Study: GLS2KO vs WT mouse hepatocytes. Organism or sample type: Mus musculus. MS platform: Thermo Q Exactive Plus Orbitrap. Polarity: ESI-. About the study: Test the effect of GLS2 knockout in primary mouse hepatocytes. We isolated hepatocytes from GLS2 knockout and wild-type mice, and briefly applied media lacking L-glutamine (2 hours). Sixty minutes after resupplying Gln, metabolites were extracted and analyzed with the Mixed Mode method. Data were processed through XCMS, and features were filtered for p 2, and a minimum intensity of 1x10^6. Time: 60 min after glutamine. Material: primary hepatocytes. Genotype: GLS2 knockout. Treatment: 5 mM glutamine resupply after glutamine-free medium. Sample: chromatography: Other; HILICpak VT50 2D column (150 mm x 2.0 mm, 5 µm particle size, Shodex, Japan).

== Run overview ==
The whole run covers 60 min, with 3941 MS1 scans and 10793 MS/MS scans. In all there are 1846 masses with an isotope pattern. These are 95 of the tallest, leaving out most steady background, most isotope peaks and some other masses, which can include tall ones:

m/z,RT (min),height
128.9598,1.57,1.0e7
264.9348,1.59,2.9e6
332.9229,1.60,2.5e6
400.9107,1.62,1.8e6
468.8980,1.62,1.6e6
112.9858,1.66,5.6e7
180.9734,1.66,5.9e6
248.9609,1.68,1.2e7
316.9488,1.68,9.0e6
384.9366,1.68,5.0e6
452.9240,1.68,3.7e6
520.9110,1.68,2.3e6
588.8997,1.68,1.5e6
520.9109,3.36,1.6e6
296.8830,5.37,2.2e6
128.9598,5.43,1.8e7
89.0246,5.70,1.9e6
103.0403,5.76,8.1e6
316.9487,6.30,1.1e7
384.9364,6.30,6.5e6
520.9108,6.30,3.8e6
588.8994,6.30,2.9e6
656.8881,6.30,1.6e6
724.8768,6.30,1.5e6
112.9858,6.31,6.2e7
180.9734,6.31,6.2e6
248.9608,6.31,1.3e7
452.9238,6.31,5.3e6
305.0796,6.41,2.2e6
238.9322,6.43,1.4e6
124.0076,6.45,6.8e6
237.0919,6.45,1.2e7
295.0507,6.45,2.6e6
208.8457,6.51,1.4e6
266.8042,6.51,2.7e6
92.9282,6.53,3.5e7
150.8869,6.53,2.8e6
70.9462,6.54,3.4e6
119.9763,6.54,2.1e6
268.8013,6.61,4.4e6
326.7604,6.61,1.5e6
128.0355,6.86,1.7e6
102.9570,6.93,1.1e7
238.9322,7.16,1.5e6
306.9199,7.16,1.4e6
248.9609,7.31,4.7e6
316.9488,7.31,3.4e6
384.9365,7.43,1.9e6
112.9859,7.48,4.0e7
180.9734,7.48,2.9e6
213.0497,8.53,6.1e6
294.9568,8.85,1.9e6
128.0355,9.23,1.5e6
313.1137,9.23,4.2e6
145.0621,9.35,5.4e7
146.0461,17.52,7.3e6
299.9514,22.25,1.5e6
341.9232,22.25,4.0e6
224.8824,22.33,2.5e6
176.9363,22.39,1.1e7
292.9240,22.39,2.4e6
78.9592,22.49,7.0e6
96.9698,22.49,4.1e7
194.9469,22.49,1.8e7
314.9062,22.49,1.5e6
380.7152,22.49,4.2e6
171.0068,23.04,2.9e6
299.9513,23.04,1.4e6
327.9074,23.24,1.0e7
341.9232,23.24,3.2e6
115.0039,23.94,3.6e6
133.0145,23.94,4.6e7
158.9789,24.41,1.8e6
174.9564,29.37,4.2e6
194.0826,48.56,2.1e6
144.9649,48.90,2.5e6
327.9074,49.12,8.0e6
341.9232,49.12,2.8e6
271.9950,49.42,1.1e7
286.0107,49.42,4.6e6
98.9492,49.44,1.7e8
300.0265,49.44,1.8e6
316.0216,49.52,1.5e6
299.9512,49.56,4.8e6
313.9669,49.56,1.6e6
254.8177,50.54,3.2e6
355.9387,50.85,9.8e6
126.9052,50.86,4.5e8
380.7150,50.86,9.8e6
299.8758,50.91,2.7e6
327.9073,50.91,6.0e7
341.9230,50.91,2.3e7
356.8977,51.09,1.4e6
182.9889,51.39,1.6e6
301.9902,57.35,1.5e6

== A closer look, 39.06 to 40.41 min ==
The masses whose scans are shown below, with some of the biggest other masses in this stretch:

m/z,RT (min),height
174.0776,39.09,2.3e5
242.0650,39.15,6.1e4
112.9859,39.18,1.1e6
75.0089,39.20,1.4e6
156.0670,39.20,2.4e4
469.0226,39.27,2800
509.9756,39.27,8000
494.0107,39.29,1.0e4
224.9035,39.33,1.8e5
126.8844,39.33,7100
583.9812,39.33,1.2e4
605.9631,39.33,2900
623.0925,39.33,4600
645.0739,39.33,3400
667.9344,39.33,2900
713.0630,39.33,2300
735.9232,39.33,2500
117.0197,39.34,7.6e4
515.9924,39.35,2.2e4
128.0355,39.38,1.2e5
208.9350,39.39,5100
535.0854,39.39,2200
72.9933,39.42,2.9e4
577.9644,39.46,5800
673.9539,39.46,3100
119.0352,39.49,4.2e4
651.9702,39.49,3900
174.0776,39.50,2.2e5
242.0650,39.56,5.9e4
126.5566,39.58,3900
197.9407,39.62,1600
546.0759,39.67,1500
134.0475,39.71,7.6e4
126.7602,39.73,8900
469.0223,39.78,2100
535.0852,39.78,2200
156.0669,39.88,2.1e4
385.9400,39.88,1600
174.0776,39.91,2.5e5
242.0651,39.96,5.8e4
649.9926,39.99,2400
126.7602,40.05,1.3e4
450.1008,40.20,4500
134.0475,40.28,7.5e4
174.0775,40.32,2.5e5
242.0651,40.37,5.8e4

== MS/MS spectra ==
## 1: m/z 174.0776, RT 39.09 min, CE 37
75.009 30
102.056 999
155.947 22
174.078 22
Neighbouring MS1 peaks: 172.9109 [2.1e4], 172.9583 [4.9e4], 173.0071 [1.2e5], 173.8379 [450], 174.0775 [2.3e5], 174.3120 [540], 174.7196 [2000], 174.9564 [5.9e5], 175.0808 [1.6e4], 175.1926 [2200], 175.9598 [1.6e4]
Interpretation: Composition C7H12NO4-; not identified further. Likely class: Carboxylic acids and derivatives.
Peaks: 102.056 C4H8NO2- loss of C3H4O2 | 174.078 C7H12NO4- precursor

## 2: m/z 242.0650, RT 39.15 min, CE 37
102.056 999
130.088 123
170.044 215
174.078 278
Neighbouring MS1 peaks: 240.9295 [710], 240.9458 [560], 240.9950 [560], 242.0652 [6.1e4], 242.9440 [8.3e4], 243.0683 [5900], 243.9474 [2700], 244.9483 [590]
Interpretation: Ion C8H13NNaO6-, likely [M-H+HCOONa]- of C7H13NO4; structure open. Another ion of the same compound would help confirm this.
Peaks: 102.056 C4H8NO2- | 130.088 C6H12NO2- | 170.044 C5H9NNaO4- loss of C3H4O2 | 174.078 C7H12NO4- loss of CHNaO2

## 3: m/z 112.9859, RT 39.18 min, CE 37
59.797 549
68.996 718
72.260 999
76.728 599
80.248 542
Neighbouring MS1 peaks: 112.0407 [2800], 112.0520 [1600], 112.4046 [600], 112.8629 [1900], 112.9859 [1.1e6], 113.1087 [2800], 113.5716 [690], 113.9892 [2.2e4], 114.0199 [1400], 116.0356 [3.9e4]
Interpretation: Composition C2F3O2-; not identified further. A better scan would help confirm this. Some main peaks are unassigned, so the spectrum may be mixed.

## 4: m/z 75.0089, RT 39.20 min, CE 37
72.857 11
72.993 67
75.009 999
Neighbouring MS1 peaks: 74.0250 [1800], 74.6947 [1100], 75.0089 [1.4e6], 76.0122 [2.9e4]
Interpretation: Composition C2H3O3-; not identified further. A better scan would help confirm this.

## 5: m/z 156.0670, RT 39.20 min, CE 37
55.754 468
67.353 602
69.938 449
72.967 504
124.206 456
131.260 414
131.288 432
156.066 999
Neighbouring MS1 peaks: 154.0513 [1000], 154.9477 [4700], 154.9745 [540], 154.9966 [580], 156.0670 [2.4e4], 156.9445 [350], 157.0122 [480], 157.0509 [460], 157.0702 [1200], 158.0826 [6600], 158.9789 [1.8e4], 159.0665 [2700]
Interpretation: Composition C7H10NO3-; not identified further. Another ion of the same compound would help confirm this. Some main peaks are unassigned, so the spectrum may be mixed.

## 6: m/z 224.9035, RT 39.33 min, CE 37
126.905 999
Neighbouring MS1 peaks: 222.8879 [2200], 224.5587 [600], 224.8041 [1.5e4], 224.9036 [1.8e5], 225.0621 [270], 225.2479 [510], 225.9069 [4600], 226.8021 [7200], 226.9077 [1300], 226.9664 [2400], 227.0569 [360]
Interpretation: Reads as inorganic or metal-containing ion.

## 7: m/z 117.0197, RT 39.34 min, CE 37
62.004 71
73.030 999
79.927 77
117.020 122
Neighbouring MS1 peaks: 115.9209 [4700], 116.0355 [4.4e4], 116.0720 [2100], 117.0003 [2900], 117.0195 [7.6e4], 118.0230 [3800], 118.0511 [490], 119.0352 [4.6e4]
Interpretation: Ion C4H5O4-, likely [M-H]- of C4H6O4; structure open.
Peaks: 73.030 C3H5O2- loss of CO2 | 117.020 C4H5O4- precursor
Chance of each structure for C4H6O4 [M-H]-: 0.43 Succinic acid, O=C(O)CCC(=O)O | 0.08 2-(2-hydroxyoxiran-2-yl)acetic acid, O=C(O)CC1(O)CO1 | 0.06 Methylmalonic acid, CC(C(=O)O)C(=O)O | 0.05 CC(O)C(=O)C(=O)O | 0.38 something else

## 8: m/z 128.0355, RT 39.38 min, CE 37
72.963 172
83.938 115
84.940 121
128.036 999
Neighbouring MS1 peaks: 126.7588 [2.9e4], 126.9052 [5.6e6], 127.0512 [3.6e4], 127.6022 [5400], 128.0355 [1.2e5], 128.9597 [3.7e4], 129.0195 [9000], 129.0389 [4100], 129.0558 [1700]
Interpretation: Best ion formula, uncertain: C5H6NO3-.

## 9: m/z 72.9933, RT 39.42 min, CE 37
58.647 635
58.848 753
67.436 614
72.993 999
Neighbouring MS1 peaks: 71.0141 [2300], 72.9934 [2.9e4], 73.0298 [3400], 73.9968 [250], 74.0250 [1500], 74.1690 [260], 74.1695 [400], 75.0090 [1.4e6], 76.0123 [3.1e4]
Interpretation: Best ion formula, uncertain: C2HO3-. May be an in-source fragment. Some main peaks are unassigned, so the spectrum may be mixed.

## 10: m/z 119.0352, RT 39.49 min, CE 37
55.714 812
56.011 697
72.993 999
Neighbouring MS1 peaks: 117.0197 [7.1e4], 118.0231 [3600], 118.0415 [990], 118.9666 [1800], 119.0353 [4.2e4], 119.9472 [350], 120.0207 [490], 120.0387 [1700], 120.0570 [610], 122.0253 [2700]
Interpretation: Composition C4H7O4-; not identified further. A better scan would help confirm this. Some main peaks are unassigned, so the spectrum may be mixed.

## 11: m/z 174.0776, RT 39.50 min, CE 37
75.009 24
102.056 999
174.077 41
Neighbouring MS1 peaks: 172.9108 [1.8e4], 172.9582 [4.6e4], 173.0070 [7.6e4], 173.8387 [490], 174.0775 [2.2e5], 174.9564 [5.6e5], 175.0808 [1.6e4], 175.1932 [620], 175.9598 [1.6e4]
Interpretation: Composition C7H12NO4-; not identified further. Likely class: Carboxylic acids and derivatives.
Peaks: 102.056 C4H8NO2- loss of C3H4O2 | 174.077 C7H12NO4- precursor

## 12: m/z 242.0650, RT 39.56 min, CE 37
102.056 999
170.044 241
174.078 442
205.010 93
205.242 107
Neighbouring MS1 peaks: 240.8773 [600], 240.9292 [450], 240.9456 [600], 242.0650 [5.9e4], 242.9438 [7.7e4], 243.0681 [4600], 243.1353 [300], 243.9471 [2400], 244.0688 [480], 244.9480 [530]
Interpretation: Ion C8H13NNaO6-, likely [M-H+HCOONa]- of C7H13NO4; structure open. Likely class: Carboxylic acids and derivatives. Another ion of the same compound would help confirm this.
Peaks: 102.056 C4H8NO2- | 170.044 C5H9NNaO4- loss of C3H4O2 | 174.078 C7H12NO4- loss of CHNaO2

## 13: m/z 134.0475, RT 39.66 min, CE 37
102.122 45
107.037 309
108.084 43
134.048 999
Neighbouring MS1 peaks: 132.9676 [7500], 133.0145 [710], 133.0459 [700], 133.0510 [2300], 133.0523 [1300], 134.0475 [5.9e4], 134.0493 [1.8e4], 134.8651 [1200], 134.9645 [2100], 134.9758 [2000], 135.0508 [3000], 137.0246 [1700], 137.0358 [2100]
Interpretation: Ion C5H4N5-, likely [M-H]- of C5H5N5; structure open.
Peaks: 107.037 C4H3N4- loss of HCN | 134.048 C5H4N5- precursor
Chance of each structure for C5H5N5 [M-H]-: 0.48 Adenine, Nc1nc[nH]c2ncnc1-2 | 0.04 1H-Pyrazolo[3,4-d]pyrimidin-4-amine, Nc1ncnc2[nH]ncc12 | 0.48 something else

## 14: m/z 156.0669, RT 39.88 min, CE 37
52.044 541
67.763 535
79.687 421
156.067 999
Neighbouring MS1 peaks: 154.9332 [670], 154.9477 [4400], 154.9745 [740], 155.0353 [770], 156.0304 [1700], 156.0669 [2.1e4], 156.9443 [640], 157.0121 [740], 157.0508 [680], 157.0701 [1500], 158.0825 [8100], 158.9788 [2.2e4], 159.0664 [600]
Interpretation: Composition C7H10NO3-; not identified further. Another ion of the same compound would help confirm this. Some main peaks are unassigned, so the spectrum may be mixed.

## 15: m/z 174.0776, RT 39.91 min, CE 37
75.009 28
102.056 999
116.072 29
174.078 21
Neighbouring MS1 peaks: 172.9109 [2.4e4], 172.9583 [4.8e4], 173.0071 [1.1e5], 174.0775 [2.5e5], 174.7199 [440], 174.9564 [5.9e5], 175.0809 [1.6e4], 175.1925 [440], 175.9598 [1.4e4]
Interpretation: Composition C7H12NO4-; not identified further. Likely class: Carboxylic acids and derivatives.
Peaks: 102.056 C4H8NO2- loss of C3H4O2 | 174.078 C7H12NO4- precursor

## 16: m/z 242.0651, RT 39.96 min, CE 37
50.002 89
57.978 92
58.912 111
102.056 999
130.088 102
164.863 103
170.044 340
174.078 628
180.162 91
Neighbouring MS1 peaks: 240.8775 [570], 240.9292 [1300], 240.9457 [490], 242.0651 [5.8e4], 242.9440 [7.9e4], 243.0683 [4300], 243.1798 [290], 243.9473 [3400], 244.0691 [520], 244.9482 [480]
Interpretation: Ion C8H13NNaO6-, likely [M-H+HCOONa]- of C7H13NO4; structure open. Likely class: Carboxylic acids and derivatives. Another ion of the same compound would help confirm this.
Peaks: 50.002 CHNNa- | 102.056 C4H8NO2- | 130.088 C6H12NO2- | 170.044 C5H9NNaO4- loss of C3H4O2 | 174.078 C7H12NO4- loss of CHNaO2

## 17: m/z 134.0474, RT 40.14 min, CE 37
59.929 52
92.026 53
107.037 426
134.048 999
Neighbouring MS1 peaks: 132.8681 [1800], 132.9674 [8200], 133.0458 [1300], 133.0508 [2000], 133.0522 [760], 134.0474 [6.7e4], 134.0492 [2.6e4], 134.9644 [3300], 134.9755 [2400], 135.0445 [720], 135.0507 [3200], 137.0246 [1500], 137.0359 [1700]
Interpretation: [M-H]- of C5H5N5; best candidate, uncertain: Adenine, Nc1nc[nH]c2ncnc1-2.
Peaks: 92.026 C4H2N3- loss of CH2N2 | 107.037 C4H3N4- loss of HCN | 134.048 C5H4N5- precursor
Chance of each structure for C5H5N5 [M-H]-: 0.60 Adenine, Nc1nc[nH]c2ncnc1-2 | 0.15 1H-Pyrazolo[3,4-d]pyrimidin-4-amine, Nc1ncnc2[nH]ncc12 | 0.25 something else

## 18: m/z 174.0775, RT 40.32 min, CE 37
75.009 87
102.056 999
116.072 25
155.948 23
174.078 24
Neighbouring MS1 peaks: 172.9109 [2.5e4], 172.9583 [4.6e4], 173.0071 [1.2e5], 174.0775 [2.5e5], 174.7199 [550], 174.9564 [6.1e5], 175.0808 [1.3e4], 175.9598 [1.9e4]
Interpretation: Composition C7H12NO4-; not identified further. Likely class: Carboxylic acids and derivatives.
Peaks: 75.009 C2H3O3- loss of C5H9NO | 102.056 C4H8NO2- loss of C3H4O2 | 174.078 C7H12NO4- precursor

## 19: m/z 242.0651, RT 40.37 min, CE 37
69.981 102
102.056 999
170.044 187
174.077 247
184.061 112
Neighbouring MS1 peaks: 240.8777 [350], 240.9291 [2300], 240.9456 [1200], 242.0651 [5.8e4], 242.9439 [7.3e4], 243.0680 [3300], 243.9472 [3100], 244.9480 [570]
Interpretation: Ion C8H13NNaO6-, likely [M-H+HCOONa]- of C7H13NO4; structure open. Likely class: Carboxylic acids and derivatives. Another ion of the same compound would help confirm this.
Peaks: 102.056 C4H8NO2- | 170.044 C5H9NNaO4- loss of C3H4O2 | 174.077 C7H12NO4- loss of CHNaO2 | 184.061 C6H11NNaO4- loss of C2H2O2

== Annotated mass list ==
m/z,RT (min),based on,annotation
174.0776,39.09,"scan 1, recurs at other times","C7H12NO4- (perhaps background, or a peak's tail)"
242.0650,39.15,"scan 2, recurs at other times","probably C7H13NO4 [M-H+HCOONa]- (perhaps background, or a peak's tail)"
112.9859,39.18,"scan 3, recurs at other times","probably C2F3O2- (the spectrum may be mixed) (perhaps background, or a peak's tail)"
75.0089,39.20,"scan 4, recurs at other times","probably C2H3O3- (perhaps background, or a peak's tail)"
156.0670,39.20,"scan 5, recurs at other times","probably C7H10NO3- (the spectrum may be mixed) (perhaps background, or a peak's tail)"
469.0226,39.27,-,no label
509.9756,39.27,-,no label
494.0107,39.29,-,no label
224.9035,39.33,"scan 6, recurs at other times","probably an inorganic or metal-containing ion (perhaps background, or a peak's tail)"
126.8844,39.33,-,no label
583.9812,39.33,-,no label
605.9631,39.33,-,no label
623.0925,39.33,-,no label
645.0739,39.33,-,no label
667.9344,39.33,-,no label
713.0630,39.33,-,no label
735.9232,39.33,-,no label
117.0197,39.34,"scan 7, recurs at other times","probably C4H6O4 [M-H]- (perhaps background, or a peak's tail)"
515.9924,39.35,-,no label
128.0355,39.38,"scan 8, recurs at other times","tentatively C5H6NO3- (perhaps background, or a peak's tail)"
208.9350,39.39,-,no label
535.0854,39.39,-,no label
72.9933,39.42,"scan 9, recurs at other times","tentatively C2HO3- (the spectrum may be mixed) (perhaps background, or a peak's tail)"
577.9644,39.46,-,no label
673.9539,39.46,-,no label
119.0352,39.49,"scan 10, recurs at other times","probably C4H7O4- (the spectrum may be mixed) (perhaps background, or a peak's tail)"
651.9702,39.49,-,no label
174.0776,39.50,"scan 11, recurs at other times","C7H12NO4- (perhaps background, or a peak's tail)"
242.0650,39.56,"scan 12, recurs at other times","probably C7H13NO4 [M-H+HCOONa]- (perhaps background, or a peak's tail)"
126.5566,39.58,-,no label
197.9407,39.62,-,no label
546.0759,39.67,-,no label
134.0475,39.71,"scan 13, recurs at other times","probably C5H5N5 [M-H]- (perhaps background, or a peak's tail)"
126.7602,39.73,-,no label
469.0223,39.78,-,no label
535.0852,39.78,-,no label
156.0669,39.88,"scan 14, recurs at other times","probably C7H10NO3- (the spectrum may be mixed) (perhaps background, or a peak's tail)"
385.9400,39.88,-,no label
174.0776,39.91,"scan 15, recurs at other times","C7H12NO4- (perhaps background, or a peak's tail)"
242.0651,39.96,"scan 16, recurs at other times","probably C7H13NO4 [M-H+HCOONa]- (perhaps background, or a peak's tail)"
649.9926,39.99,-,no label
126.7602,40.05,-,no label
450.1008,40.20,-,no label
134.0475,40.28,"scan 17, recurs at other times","tentatively Adenine, C5H5N5 [M-H]- (perhaps background, or a peak's tail)"
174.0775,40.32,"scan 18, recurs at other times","C7H12NO4- (perhaps background, or a peak's tail)"
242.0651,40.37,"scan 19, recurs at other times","probably C7H13NO4 [M-H+HCOONa]- (perhaps background, or a peak's tail)"